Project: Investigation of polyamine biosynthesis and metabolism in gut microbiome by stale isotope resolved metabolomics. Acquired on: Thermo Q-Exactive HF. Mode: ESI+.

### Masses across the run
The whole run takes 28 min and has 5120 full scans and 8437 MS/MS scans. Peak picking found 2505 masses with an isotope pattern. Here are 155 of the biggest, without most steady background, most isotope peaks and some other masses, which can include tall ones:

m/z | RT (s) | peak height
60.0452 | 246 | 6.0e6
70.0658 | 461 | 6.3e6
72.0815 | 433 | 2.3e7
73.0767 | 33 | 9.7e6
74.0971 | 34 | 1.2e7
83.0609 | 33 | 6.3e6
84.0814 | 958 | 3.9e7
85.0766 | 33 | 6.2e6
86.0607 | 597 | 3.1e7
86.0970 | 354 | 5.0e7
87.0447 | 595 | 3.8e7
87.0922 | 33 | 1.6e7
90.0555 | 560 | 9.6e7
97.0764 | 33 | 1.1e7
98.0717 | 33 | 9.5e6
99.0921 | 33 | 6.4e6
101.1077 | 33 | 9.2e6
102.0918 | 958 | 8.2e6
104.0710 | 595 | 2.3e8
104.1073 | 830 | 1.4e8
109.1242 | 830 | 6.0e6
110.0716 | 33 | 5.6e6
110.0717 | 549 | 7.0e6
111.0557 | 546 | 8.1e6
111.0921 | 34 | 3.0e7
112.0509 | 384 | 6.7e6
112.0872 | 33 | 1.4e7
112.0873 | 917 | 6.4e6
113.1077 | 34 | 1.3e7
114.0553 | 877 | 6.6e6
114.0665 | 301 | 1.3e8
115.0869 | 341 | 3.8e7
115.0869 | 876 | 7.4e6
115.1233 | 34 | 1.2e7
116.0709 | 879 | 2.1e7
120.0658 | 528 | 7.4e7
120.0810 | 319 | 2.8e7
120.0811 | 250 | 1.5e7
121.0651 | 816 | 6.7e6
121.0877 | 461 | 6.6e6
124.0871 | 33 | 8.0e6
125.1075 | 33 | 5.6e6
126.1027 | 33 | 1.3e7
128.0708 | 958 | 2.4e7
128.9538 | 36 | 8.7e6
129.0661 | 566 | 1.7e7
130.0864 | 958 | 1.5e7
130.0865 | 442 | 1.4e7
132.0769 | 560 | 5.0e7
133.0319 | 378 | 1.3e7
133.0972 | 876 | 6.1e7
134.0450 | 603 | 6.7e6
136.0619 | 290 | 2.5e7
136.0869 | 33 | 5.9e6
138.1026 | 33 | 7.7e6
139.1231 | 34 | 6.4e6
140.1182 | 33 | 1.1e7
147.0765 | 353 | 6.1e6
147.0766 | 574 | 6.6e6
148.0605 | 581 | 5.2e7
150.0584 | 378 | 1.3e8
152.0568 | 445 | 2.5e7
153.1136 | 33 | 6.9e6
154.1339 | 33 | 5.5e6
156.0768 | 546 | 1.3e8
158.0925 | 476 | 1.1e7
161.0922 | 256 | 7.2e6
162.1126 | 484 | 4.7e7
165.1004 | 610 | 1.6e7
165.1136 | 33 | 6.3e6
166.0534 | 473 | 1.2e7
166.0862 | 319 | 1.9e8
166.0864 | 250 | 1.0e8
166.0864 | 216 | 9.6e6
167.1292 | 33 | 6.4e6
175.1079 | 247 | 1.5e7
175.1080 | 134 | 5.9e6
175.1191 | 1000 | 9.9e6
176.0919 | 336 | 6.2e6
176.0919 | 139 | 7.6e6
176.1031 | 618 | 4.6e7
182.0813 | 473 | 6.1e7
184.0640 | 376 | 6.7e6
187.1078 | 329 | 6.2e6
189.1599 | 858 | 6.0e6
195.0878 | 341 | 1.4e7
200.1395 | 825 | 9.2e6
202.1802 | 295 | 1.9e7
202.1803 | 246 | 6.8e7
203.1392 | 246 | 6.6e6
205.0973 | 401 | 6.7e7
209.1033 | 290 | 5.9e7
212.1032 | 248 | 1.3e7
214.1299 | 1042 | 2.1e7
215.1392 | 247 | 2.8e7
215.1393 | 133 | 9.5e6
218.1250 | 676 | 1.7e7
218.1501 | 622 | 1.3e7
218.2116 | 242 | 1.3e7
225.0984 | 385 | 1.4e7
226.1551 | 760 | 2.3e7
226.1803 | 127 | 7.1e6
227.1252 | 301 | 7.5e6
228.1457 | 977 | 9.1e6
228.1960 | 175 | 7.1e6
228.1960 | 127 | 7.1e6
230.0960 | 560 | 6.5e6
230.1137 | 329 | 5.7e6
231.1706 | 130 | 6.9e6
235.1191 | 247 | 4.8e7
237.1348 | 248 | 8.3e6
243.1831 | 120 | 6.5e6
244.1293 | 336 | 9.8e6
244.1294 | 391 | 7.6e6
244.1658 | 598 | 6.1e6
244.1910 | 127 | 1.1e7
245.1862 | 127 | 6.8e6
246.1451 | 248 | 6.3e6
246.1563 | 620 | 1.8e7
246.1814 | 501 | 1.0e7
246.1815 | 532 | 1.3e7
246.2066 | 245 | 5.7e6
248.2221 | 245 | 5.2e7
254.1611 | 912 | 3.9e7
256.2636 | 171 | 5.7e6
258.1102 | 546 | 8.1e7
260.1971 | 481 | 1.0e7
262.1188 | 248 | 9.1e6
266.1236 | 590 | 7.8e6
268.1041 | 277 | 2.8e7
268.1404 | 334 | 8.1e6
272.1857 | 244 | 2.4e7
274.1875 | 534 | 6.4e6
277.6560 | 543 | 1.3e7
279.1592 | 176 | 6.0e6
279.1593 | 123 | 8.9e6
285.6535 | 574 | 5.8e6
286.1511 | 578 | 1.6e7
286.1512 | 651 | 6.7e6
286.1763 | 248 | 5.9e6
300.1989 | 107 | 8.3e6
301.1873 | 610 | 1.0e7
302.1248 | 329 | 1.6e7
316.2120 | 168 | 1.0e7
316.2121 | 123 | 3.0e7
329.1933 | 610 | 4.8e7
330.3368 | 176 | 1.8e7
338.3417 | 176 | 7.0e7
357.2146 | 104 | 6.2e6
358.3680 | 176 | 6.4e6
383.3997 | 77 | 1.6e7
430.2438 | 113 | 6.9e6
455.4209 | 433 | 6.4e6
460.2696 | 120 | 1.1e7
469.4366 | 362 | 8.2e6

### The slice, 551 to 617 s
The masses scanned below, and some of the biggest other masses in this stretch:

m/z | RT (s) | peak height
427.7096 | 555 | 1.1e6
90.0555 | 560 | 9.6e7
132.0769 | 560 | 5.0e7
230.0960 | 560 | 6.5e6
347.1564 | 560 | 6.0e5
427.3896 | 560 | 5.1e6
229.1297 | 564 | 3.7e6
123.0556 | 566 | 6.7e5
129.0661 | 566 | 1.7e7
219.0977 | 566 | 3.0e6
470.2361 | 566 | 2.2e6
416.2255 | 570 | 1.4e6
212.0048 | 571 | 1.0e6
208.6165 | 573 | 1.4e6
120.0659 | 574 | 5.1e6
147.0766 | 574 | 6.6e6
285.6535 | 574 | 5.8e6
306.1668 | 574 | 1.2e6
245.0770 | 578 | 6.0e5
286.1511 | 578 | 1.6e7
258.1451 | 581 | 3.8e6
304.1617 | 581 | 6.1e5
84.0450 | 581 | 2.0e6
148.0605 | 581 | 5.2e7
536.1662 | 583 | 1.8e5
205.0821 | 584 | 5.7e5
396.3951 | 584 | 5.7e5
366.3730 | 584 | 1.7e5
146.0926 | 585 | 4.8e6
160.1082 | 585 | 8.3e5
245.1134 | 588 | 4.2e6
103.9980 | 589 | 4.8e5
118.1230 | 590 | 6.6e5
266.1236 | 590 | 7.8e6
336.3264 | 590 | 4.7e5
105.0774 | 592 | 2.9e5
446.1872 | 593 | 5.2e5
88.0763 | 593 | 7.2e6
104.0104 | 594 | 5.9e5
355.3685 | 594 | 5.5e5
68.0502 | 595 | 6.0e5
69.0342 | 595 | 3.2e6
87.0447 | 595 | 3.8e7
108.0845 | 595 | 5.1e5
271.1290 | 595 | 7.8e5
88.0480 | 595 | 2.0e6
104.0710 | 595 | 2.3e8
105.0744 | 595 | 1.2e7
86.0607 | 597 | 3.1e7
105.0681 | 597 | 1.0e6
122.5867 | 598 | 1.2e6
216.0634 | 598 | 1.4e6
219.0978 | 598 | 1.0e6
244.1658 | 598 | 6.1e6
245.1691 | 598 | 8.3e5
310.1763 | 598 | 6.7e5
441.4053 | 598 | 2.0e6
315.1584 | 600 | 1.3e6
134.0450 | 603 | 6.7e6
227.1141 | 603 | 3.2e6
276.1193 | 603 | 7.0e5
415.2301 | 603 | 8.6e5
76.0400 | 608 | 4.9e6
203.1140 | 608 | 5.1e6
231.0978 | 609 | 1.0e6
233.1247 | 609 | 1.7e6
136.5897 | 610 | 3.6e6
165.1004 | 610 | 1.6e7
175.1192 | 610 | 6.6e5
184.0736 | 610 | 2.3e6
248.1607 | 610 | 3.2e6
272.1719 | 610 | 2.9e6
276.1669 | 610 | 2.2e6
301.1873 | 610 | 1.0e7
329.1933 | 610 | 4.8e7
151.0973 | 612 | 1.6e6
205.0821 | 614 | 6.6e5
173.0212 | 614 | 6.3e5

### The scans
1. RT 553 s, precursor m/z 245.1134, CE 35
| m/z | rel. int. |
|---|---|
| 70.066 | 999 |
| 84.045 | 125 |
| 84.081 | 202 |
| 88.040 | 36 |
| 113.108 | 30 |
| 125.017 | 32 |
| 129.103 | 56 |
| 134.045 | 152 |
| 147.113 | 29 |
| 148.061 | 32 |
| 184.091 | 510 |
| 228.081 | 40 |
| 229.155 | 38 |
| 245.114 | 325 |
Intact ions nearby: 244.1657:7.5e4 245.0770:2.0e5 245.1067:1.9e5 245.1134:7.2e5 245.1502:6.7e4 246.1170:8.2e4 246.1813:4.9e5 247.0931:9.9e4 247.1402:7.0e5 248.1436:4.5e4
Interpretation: Likely formula C10H16N2O5 ([M+H]+, ion C10H17N2O5+). Confidence 0.99. Likely class: Carboxylic acids and derivatives.
Peaks:
- m/z 245.114 C10H17N2O5+ (precursor)
- m/z 134.045 C4H8NO4+ loss of C6H9NO
- m/z 129.103 C6H13N2O+ loss of C4H4O4
- m/z 84.081 C5H10N+ loss of C5H7NO5
- m/z 84.045 C4H6NO+ loss of C6H11NO4
- m/z 70.066 C4H8N+ loss of C6H9NO5
Chance of each structure for C10H16N2O5 [M+H]+:
- 0.49 Prolylglutamic acid, O=C(O)CCC(NC(=O)C1CCCN1)C(=O)O
- 0.51 none of these

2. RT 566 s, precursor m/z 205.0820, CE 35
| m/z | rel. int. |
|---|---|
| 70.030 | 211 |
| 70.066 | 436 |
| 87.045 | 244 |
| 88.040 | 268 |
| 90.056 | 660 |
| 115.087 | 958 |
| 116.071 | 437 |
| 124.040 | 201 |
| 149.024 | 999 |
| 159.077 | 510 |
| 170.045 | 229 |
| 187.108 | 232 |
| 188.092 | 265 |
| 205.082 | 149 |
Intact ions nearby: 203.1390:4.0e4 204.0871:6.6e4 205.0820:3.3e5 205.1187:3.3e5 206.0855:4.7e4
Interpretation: Likely formula C7H12N2O5 ([M+H]+, ion C7H13N2O5+). Confidence 0.97.
Peaks:
- m/z 205.082 C7H13N2O5+ (precursor)
- m/z 170.045 C7H8NO4+ loss of H2O + NH3
- m/z 159.077 C6H11N2O3+ loss of CH2O2
- m/z 124.040 C6H6NO2+
- m/z 116.071 C5H10NO2+ loss of C2H3NO3
- m/z 115.087 C5H11N2O+ loss of C2H2O4
- m/z 90.056 C3H8NO2+ loss of C4H5NO3
- m/z 88.040 C3H6NO2+ loss of C4H7NO3
- m/z 87.045 C4H7O2+ loss of C3H6N2O3
- m/z 70.066 C4H8N+ loss of C3H5NO5
- m/z 70.030 C3H4NO+ loss of C4H9NO4
Chance of each structure for C7H12N2O5 [M+H]+:
- 0.11 aspartylalanine, CC(NC(=O)C(N)CC(=O)O)C(=O)O
- 0.04 beta-aspartyl-alanine, CC(NC(=O)CC(N)C(=O)O)C(=O)O
- 0.85 none of these

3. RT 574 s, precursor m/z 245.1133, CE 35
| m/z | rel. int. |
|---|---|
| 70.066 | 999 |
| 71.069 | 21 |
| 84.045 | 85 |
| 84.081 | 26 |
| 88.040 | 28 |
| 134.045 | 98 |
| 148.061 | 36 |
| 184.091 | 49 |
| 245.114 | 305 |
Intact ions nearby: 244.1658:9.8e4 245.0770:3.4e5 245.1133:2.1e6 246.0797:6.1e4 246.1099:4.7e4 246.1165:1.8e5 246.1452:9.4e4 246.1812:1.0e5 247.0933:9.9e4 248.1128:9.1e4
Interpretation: Tentatively Prolylglutamic acid, O=C(O)CCC(NC(=O)C1CCCN1)C(=O)O or a related isomer (C10H16N2O5, [M+H]+). Confidence 0.53. Likely class: Carboxylic acids and derivatives.
Peaks:
- m/z 245.114 C10H17N2O5+ (precursor)
- m/z 134.045 C4H8NO4+ loss of C6H9NO
- m/z 84.045 C4H6NO+ loss of C6H11NO4
- m/z 70.066 C4H8N+ loss of C6H9NO5

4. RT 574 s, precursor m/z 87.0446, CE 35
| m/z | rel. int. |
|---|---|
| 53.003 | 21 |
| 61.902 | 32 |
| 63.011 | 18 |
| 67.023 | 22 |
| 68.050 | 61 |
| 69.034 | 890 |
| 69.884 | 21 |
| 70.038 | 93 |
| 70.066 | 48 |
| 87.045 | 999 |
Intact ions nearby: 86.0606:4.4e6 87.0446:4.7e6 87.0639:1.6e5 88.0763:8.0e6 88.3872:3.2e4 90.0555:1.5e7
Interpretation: Ion formula probably C4H7O2+. Confidence 0.83.
Peaks:
- m/z 87.045 C4H7O2+ (precursor)
- m/z 69.034 C4H5O+ loss of H2O

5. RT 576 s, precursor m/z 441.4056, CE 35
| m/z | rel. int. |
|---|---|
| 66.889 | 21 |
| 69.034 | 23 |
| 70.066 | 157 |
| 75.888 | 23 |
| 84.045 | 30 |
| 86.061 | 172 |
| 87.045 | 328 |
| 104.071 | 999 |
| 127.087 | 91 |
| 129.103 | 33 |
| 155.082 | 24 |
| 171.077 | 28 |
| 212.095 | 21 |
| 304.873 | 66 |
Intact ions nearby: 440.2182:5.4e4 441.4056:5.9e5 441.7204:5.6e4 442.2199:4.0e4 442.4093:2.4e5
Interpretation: Ion formula probably C26H53N2O3+. Confidence 0.66.
Peaks:
- m/z 127.087 C6H11N2O+
- m/z 104.071 C4H10NO2+
- m/z 87.045 C4H7O2+
- m/z 86.061 C4H8NO+
- m/z 70.066 C4H8N+

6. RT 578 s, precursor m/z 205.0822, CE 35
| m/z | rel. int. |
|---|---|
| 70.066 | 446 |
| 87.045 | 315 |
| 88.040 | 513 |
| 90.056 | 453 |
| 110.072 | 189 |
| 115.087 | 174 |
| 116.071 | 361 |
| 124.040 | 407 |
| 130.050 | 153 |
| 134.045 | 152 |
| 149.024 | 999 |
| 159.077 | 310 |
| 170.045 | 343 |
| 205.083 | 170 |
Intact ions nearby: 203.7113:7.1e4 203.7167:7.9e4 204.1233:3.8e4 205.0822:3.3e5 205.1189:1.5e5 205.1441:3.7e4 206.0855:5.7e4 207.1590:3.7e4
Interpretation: Likely formula C7H12N2O5 ([M+H]+, ion C7H13N2O5+). Confidence 0.97.
Peaks:
- m/z 205.083 C7H13N2O5+ (precursor)
- m/z 170.045 C7H8NO4+ loss of H2O + NH3
- m/z 159.077 C6H11N2O3+ loss of CH2O2
- m/z 134.045 C4H8NO4+ loss of C3H5NO
- m/z 130.050 C5H8NO3+ loss of C2H5NO2
- m/z 124.040 C6H6NO2+
- m/z 116.071 C5H10NO2+ loss of C2H3NO3
- m/z 115.087 C5H11N2O+ loss of C2H2O4
- m/z 90.056 C3H8NO2+ loss of C4H5NO3
- m/z 88.040 C3H6NO2+ loss of C4H7NO3
- m/z 87.045 C4H7O2+ loss of C3H6N2O3
- m/z 70.066 C4H8N+ loss of C3H5NO5
Chance of each structure for C7H12N2O5 [M+H]+:
- 0.11 aspartylalanine, CC(NC(=O)C(N)CC(=O)O)C(=O)O
- 0.04 beta-aspartyl-alanine, CC(NC(=O)CC(N)C(=O)O)C(=O)O
- 0.85 none of these

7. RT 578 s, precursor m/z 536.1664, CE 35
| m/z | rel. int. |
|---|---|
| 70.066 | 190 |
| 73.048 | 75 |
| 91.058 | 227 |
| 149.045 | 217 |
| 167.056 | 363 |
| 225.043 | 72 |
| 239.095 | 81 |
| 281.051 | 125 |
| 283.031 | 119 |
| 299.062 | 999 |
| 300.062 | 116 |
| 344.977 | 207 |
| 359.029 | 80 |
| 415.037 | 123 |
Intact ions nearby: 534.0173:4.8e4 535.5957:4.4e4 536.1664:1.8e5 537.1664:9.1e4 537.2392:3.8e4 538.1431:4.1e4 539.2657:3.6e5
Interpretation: Low-mass fragments fit 149.045 C5H9O5+, 70.066 C4H8N+. Often a marker: 70.066 (proline immonium); isomers are possible. No formula scored well. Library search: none.

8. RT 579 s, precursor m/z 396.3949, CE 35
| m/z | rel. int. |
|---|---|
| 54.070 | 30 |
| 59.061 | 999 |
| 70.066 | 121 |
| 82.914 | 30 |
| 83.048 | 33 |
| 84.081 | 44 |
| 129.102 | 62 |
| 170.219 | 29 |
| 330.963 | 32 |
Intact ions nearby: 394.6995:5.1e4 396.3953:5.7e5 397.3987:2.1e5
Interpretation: Ion formula probably C24H50N3O+. Another ion of the same compound would help confirm this. Confidence 0.64.
Peaks:
- m/z 129.102 C6H13N2O+
- m/z 84.081 C5H10N+
- m/z 70.066 C4H8N+
- m/z 59.061 C2H7N2+

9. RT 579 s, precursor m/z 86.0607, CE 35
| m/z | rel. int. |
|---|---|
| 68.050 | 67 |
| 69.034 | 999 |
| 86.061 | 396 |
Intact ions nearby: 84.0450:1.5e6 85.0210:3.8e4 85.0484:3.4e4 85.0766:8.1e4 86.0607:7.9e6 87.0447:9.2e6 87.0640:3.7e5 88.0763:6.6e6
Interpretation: Losses from the precursor: NH3 to 69.034. Low-mass fragments fit 69.034 C4H5O+. No formula scored well. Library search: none.

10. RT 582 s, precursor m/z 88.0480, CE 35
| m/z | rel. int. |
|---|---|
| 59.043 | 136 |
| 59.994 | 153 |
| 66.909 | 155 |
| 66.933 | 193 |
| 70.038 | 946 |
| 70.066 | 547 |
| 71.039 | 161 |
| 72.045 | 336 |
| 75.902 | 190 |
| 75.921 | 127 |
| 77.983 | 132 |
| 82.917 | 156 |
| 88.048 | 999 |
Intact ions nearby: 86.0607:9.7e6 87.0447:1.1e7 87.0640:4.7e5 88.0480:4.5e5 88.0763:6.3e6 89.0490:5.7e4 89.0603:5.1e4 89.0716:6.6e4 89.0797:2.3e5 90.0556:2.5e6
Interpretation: Losses from the precursor: H2O to 70.038. No formula scored well. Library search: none. The spectrum may be mixed.

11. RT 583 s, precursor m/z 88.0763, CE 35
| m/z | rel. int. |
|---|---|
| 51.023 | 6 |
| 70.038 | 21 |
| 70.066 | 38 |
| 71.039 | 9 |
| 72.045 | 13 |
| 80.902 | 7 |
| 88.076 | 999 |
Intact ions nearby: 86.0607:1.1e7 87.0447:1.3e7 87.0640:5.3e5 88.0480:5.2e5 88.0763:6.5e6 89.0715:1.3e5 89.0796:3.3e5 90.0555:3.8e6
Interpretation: Likely formula C4H9NO ([M+H]+, ion C4H10NO+). Confidence 0.72.
Peaks:
- m/z 88.076 C4H10NO+ (precursor)
- m/z 72.045 C3H6NO+ loss of CH4
- m/z 70.066 C4H8N+ loss of H2O

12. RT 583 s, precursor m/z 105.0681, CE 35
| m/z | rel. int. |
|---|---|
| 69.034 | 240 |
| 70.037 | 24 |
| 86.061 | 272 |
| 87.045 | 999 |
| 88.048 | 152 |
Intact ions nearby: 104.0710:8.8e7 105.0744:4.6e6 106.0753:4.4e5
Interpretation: No formula scored well. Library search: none. The spectrum may be mixed.

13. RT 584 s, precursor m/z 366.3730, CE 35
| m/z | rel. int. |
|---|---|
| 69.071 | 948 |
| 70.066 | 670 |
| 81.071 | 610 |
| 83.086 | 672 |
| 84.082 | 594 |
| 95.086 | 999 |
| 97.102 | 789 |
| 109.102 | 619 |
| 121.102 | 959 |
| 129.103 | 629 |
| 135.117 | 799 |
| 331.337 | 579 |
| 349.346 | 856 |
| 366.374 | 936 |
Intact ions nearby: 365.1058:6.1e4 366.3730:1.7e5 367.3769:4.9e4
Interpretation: Tentatively the lipid FA 24:1 amide (C24H47NO, [M+H]+). Confidence 0.55.
Peaks:
- m/z 366.374 C24H48NO+ (precursor)
- m/z 331.337 C24H43+ loss of H2O + NH3
- m/z 135.117 C10H15+
- m/z 121.102 C9H13+
- m/z 109.102 C8H13+
- m/z 97.102 C7H13+
- m/z 95.086 C7H11+
- m/z 84.082 C5H10N+
- m/z 83.086 C6H11+
- m/z 81.071 C6H9+
- m/z 70.066 C4H8N+
- m/z 69.071 C5H9+

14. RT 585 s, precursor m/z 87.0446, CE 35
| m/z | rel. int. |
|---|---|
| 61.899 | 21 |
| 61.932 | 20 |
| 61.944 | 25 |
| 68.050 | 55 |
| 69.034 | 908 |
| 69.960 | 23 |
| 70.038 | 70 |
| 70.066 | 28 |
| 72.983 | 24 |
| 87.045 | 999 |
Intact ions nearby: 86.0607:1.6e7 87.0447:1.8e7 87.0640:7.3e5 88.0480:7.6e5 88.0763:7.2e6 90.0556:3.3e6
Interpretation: Ion formula probably C4H7O2+. Confidence 0.83.
Peaks:
- m/z 87.045 C4H7O2+ (precursor)
- m/z 69.034 C4H5O+ loss of H2O

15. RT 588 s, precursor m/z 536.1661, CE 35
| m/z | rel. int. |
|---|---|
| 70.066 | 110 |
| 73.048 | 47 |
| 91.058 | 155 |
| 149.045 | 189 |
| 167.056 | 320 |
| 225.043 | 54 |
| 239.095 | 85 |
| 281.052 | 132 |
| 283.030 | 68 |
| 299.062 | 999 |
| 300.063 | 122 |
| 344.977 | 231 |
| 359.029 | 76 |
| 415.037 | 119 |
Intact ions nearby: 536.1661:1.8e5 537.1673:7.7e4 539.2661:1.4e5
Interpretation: Low-mass fragments fit 149.045 C5H9O5+, 70.066 C4H8N+. No formula scored well. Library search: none.

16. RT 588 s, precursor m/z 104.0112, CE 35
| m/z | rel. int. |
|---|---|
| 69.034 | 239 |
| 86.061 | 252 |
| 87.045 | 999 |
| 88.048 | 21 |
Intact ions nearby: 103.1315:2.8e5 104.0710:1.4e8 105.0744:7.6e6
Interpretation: No formula scored well. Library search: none. The spectrum may be mixed.

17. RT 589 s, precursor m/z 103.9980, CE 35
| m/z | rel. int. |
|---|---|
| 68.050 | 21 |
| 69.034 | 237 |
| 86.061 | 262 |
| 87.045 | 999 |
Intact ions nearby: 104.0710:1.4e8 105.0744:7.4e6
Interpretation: No formula scored well. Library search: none. The spectrum may be mixed.

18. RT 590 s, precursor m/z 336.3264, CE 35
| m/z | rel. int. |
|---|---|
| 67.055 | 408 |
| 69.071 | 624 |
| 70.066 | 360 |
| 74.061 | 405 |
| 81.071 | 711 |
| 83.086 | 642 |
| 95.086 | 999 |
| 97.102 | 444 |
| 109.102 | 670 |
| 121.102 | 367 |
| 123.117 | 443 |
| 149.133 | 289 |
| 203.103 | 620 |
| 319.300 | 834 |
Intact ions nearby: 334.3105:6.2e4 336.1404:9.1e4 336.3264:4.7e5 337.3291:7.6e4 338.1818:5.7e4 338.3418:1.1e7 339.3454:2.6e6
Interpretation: Ion formula probably C22H42NO+. Confidence 0.60.
Peaks:
- m/z 319.300 C22H39O+ loss of NH3
- m/z 149.133 C11H17+ loss of C11H25NO
- m/z 123.117 C9H15+
- m/z 121.102 C9H13+
- m/z 109.102 C8H13+
- m/z 97.102 C7H13+
- m/z 95.086 C7H11+
- m/z 83.086 C6H11+
- m/z 81.071 C6H9+
- m/z 74.061 C3H8NO+
- m/z 70.066 C4H8N+
- m/z 69.071 C5H9+
- m/z 67.055 C5H7+

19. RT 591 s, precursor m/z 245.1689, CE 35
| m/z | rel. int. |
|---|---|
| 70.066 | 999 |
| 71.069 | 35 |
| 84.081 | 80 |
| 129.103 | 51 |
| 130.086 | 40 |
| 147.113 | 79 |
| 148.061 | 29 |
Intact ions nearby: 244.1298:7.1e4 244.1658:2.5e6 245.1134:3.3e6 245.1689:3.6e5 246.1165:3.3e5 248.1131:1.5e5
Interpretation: Likely formula C11H21N3O3 ([M+H]+, ion C11H22N3O3+). Confidence 0.92. Likely class: Carboxylic acids and derivatives. What was isolated is the M+1 isotope of that ion. The spectrum may be mixed.

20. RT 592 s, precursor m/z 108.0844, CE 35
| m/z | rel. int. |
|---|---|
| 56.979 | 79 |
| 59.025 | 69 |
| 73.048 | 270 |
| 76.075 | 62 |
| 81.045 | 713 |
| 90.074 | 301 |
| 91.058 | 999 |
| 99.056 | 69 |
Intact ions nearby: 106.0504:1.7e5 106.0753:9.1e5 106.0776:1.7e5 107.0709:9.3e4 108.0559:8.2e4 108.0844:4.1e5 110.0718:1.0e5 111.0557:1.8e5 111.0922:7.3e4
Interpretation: Losses from the precursor: NH3 to 91.058, H2O to 90.074, H2O + NH3 to 73.048. No formula scored well. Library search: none.

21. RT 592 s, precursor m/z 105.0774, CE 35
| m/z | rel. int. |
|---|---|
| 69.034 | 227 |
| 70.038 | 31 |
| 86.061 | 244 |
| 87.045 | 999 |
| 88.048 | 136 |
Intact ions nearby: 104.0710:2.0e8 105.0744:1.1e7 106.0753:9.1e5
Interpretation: No formula scored well. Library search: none. The spectrum may be mixed.

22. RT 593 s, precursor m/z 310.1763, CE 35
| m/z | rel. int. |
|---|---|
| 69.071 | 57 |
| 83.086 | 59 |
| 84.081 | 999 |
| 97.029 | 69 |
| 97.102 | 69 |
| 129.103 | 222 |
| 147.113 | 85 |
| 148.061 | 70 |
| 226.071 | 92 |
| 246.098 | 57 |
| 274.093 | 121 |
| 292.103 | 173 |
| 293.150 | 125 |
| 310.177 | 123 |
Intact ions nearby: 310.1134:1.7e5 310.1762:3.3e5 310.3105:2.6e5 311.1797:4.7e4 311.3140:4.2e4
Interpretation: Tentatively H-Lys-Tyr-OH, NCCCCC(N)C(=O)NC(Cc1ccc(O)cc1)C(=O)O or a related isomer (C15H23N3O4, [M+H]+). Confidence 0.65. Likely class: Carboxylic acids and derivatives. The spectrum may be mixed.
Peaks:
- m/z 310.177 C15H24N3O4+ (precursor)
- m/z 148.061 C5H10NO4+ loss of C10H14N2
- m/z 147.113 C6H15N2O2+ loss of C9H9NO2
- m/z 129.103 C6H13N2O+ loss of C9H11NO3
- m/z 97.102 C7H13+
- m/z 97.029 C5H5O2+
- m/z 84.081 C5H10N+
- m/z 83.086 C6H11+
- m/z 69.071 C5H9+

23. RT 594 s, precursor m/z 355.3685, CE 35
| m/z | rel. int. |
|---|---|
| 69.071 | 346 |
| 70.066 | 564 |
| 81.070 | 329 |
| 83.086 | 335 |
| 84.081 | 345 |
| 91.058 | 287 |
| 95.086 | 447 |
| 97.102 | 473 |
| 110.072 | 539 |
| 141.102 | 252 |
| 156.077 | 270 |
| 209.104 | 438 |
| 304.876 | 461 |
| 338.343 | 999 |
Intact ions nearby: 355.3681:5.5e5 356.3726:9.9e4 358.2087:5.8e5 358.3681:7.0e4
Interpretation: Likely formula C22H43NO ([M+NH4]+, ion C22H47N2O+). Confidence 0.74.
Peaks:
- m/z 338.343 C22H44NO+ loss of NH3
- m/z 97.102 C7H13+
- m/z 95.086 C7H11+
- m/z 84.081 C5H10N+
- m/z 83.086 C6H11+
- m/z 81.070 C6H9+
- m/z 70.066 C4H8N+
- m/z 69.071 C5H9+

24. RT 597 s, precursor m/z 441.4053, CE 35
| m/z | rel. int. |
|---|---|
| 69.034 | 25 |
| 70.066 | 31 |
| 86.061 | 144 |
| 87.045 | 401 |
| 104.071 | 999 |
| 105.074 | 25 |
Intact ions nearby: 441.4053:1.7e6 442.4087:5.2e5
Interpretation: Ion formula probably C26H53N2O3+. Confidence 0.66.
Peaks:
- m/z 104.071 C4H10NO2+
- m/z 87.045 C4H7O2+
- m/z 86.061 C4H8NO+

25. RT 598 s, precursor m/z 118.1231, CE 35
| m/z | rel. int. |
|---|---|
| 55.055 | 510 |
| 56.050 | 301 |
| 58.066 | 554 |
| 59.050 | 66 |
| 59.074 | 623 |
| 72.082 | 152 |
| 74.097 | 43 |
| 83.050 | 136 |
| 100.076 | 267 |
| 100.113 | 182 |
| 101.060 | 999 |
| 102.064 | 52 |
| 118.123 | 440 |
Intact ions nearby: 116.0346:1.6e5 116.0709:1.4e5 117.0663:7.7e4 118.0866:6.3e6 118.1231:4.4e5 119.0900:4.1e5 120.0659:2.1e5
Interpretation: Likely formula C6H15NO ([M+H]+, ion C6H16NO+). Confidence 0.91. The spectrum may be mixed.
Peaks:
- m/z 118.123 C6H16NO+ (precursor)
- m/z 100.113 C6H14N+ loss of H2O
- m/z 74.097 C4H12N+ loss of C2H4O
- m/z 72.082 C4H10N+ loss of C2H6O
- m/z 59.050 C3H7O+ loss of C3H9N
- m/z 58.066 C3H8N+ loss of C3H8O
- m/z 56.050 C3H6N+
- m/z 55.055 C4H7+
Chance of each structure for C6H15NO [M+H]+:
- 0.39 N,N-Diethylethanolamine, CCN(CC)CCO
- 0.61 none of these

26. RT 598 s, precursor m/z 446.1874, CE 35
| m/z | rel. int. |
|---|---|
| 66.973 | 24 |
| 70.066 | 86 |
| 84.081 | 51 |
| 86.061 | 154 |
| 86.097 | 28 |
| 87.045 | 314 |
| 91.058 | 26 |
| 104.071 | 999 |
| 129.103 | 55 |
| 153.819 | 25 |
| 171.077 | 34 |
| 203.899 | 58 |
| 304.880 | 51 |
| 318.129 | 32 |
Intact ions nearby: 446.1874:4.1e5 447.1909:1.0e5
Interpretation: Low-mass fragments fit 129.103 C6H13N2O+, 104.071 C4H10NO2+, 87.045 C4H7O2+, 86.061 C4H8NO+, 84.081 C5H10N+, 70.066 C4H8N+. No formula scored well. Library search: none.

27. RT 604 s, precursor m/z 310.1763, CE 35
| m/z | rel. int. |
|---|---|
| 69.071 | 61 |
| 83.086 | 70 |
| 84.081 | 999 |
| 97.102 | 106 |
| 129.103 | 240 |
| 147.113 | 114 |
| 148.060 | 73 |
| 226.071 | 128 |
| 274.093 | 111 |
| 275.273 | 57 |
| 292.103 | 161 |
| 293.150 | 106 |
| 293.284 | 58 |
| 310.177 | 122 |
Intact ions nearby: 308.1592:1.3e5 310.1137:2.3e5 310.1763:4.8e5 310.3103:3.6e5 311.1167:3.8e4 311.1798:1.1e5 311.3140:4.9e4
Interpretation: Tentatively H-Lys-Tyr-OH, NCCCCC(N)C(=O)NC(Cc1ccc(O)cc1)C(=O)O or a related isomer (C15H23N3O4, [M+H]+). Confidence 0.65. Likely class: Carboxylic acids and derivatives. The spectrum may be mixed.
Peaks:
- m/z 310.177 C15H24N3O4+ (precursor)
- m/z 293.150 C15H21N2O4+ loss of NH3
- m/z 148.060 C5H10NO4+ loss of C10H14N2
- m/z 147.113 C6H15N2O2+ loss of C9H9NO2
- m/z 129.103 C6H13N2O+ loss of C9H11NO3
- m/z 97.102 C7H13+
- m/z 84.081 C5H10N+
- m/z 83.086 C6H11+
- m/z 69.071 C5H9+

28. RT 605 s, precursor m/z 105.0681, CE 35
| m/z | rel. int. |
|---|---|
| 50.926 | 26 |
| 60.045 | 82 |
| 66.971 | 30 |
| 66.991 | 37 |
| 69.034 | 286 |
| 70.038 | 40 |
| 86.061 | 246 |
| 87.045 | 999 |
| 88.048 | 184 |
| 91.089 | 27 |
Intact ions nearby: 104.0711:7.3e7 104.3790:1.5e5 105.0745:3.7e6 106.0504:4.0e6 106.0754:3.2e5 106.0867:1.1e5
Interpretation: No formula scored well. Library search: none. The spectrum may be mixed.

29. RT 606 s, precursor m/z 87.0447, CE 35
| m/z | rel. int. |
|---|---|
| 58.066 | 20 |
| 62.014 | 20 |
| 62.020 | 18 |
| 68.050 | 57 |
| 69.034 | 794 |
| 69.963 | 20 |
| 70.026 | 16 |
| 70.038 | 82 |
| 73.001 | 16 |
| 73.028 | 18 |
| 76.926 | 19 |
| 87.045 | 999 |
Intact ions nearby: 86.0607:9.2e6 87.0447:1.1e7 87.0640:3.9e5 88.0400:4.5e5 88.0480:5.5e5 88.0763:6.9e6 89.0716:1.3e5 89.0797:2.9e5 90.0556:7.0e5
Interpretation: Losses from the precursor: H2O to 69.034. Low-mass fragments fit 69.034 C4H5O+. No formula scored well. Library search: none.

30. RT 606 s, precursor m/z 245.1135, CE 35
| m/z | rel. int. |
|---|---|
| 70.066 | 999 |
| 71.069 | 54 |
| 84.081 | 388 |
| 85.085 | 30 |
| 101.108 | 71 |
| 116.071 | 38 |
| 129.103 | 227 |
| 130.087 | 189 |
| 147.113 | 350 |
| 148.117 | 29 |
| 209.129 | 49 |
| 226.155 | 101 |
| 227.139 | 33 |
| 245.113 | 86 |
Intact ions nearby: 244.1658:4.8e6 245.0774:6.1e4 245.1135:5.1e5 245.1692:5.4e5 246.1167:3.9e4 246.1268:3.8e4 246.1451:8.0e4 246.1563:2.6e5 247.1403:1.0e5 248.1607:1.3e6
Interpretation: Tentatively Prolylglutamic acid, O=C(O)CCC(NC(=O)C1CCCN1)C(=O)O or a related isomer (C10H16N2O5, [M+H]+). Confidence 0.63. Likely class: Carboxylic acids and derivatives. The spectrum may be mixed.
Peaks:
- m/z 245.113 C10H17N2O5+ (precursor)
- m/z 147.113 C6H15N2O2+ loss of C4H2O3
- m/z 130.087 C6H12NO2+ loss of C4H5NO3
- m/z 129.103 C6H13N2O+ loss of C4H4O4
- m/z 101.108 C5H13N2+ loss of C5H4O5
- m/z 84.081 C5H10N+ loss of C5H7NO5
- m/z 70.066 C4H8N+ loss of C6H9NO5

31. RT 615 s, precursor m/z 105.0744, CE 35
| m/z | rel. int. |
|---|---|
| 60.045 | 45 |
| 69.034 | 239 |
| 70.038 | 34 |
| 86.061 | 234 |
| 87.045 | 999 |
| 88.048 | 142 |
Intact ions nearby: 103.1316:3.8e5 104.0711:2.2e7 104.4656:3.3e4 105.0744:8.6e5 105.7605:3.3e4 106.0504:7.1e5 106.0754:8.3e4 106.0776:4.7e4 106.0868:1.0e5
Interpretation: [M+H]+ of C4H9NO2; best candidate, uncertain: gamma-Aminobutyric acid, NCCCC(=O)O. What was isolated is the M+1 isotope of that ion. Confidence 0.56.

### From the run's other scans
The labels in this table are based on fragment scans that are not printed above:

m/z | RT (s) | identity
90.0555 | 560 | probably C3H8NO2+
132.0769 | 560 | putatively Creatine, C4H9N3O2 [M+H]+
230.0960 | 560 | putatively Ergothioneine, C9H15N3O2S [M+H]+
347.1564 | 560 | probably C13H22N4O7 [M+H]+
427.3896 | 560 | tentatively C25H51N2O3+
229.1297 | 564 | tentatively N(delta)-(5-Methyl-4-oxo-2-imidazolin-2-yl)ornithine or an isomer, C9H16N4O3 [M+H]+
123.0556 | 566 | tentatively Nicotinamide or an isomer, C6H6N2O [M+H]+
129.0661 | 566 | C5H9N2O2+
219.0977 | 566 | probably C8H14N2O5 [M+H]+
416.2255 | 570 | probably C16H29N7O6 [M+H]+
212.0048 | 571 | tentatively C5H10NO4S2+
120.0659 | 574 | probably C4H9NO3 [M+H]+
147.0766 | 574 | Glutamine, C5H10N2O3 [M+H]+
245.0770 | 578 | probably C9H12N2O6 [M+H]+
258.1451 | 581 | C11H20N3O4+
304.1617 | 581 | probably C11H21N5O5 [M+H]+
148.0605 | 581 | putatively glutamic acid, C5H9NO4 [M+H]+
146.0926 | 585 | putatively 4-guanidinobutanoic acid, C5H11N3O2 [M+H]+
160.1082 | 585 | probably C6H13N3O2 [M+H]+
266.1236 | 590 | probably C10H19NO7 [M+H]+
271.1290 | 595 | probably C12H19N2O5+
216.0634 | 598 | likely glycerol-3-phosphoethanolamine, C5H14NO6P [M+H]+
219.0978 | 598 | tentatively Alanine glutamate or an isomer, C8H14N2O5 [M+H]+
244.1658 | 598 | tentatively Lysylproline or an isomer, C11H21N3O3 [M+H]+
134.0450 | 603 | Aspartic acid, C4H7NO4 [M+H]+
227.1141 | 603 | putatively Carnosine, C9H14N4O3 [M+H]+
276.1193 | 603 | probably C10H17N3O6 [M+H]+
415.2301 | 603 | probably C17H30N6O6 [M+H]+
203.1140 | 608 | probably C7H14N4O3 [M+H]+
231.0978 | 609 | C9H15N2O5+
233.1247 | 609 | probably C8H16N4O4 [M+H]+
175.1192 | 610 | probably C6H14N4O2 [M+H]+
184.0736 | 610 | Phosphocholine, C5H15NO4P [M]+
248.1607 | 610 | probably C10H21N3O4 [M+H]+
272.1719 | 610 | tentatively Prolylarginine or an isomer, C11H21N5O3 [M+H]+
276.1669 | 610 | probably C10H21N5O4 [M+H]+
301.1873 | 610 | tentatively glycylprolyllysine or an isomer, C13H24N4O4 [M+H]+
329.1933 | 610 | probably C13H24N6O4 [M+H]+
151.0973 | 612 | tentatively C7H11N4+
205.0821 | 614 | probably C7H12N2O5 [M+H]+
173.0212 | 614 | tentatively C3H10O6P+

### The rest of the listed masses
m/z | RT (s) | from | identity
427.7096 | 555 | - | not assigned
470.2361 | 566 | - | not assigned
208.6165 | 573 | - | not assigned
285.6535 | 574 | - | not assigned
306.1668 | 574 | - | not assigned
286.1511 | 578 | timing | probably [M+H-H2O]+ of the molecule that gives 304.1617 (C11H21N5O5)
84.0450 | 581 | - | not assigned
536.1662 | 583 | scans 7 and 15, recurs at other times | not assigned (perhaps background, or a peak's tail)
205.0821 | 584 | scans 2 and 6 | probably C7H12N2O5 [M+H]+
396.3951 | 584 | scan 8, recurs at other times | tentatively C24H50N3O+ (perhaps background, or a peak's tail)
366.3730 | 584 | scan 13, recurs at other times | tentatively FA 24:1 amide, C24H47NO [M+H]+ (perhaps background, or a peak's tail)
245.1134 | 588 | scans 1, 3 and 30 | tentatively Prolylglutamic acid or an isomer, C10H16N2O5 [M+H]+
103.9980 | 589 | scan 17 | not assigned
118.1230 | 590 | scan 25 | probably C6H15NO [M+H]+ (the spectrum may be mixed)
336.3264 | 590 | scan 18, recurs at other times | tentatively C22H42NO+ (perhaps background, or a peak's tail)
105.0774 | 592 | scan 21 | not assigned
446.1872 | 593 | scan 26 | not assigned
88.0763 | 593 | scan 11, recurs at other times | probably C4H9NO [M+H]+ (perhaps background, or a peak's tail)
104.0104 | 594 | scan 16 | not assigned
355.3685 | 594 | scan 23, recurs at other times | probably C22H43NO [M+NH4]+ (perhaps background, or a peak's tail)
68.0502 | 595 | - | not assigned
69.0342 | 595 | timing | probably [M+H-H2O]+ of the molecule that gives 87.0447 (tentatively C4H6O2)
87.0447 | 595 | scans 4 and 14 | tentatively C4H7O2+, which with 104.0710 and 69.0342 fits [M+H]+ of C4H6O2
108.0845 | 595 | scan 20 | not assigned
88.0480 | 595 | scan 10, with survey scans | probably an isotope peak of 87.0447
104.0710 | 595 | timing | probably [M+NH4]+ of the molecule that gives 87.0447 (tentatively C4H6O2)
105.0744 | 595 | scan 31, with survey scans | probably an isotope peak of 104.0710
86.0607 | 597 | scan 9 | not assigned
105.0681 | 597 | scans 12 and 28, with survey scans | probably an isotope peak of 104.0710
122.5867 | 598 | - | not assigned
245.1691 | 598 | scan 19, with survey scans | probably an isotope peak of 244.1658
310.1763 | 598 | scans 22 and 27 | tentatively H-Lys-Tyr-OH or an isomer, C15H23N3O4 [M+H]+ (the spectrum may be mixed)
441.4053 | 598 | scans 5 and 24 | tentatively C26H53N2O3+
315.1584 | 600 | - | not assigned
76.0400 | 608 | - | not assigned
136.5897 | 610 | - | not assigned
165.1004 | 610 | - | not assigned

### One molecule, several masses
- At 581 s, 2 masses probably come from one molecule, C11H21N5O5: 304.1617 [M+H]+ and 286.1511 [M+H-H2O]+.
- At 595 s, 3 masses probably come from one molecule, C4H6O2: 87.0447 [M+H]+, 104.0710 [M+NH4]+ and 69.0342 [M+H-H2O]+.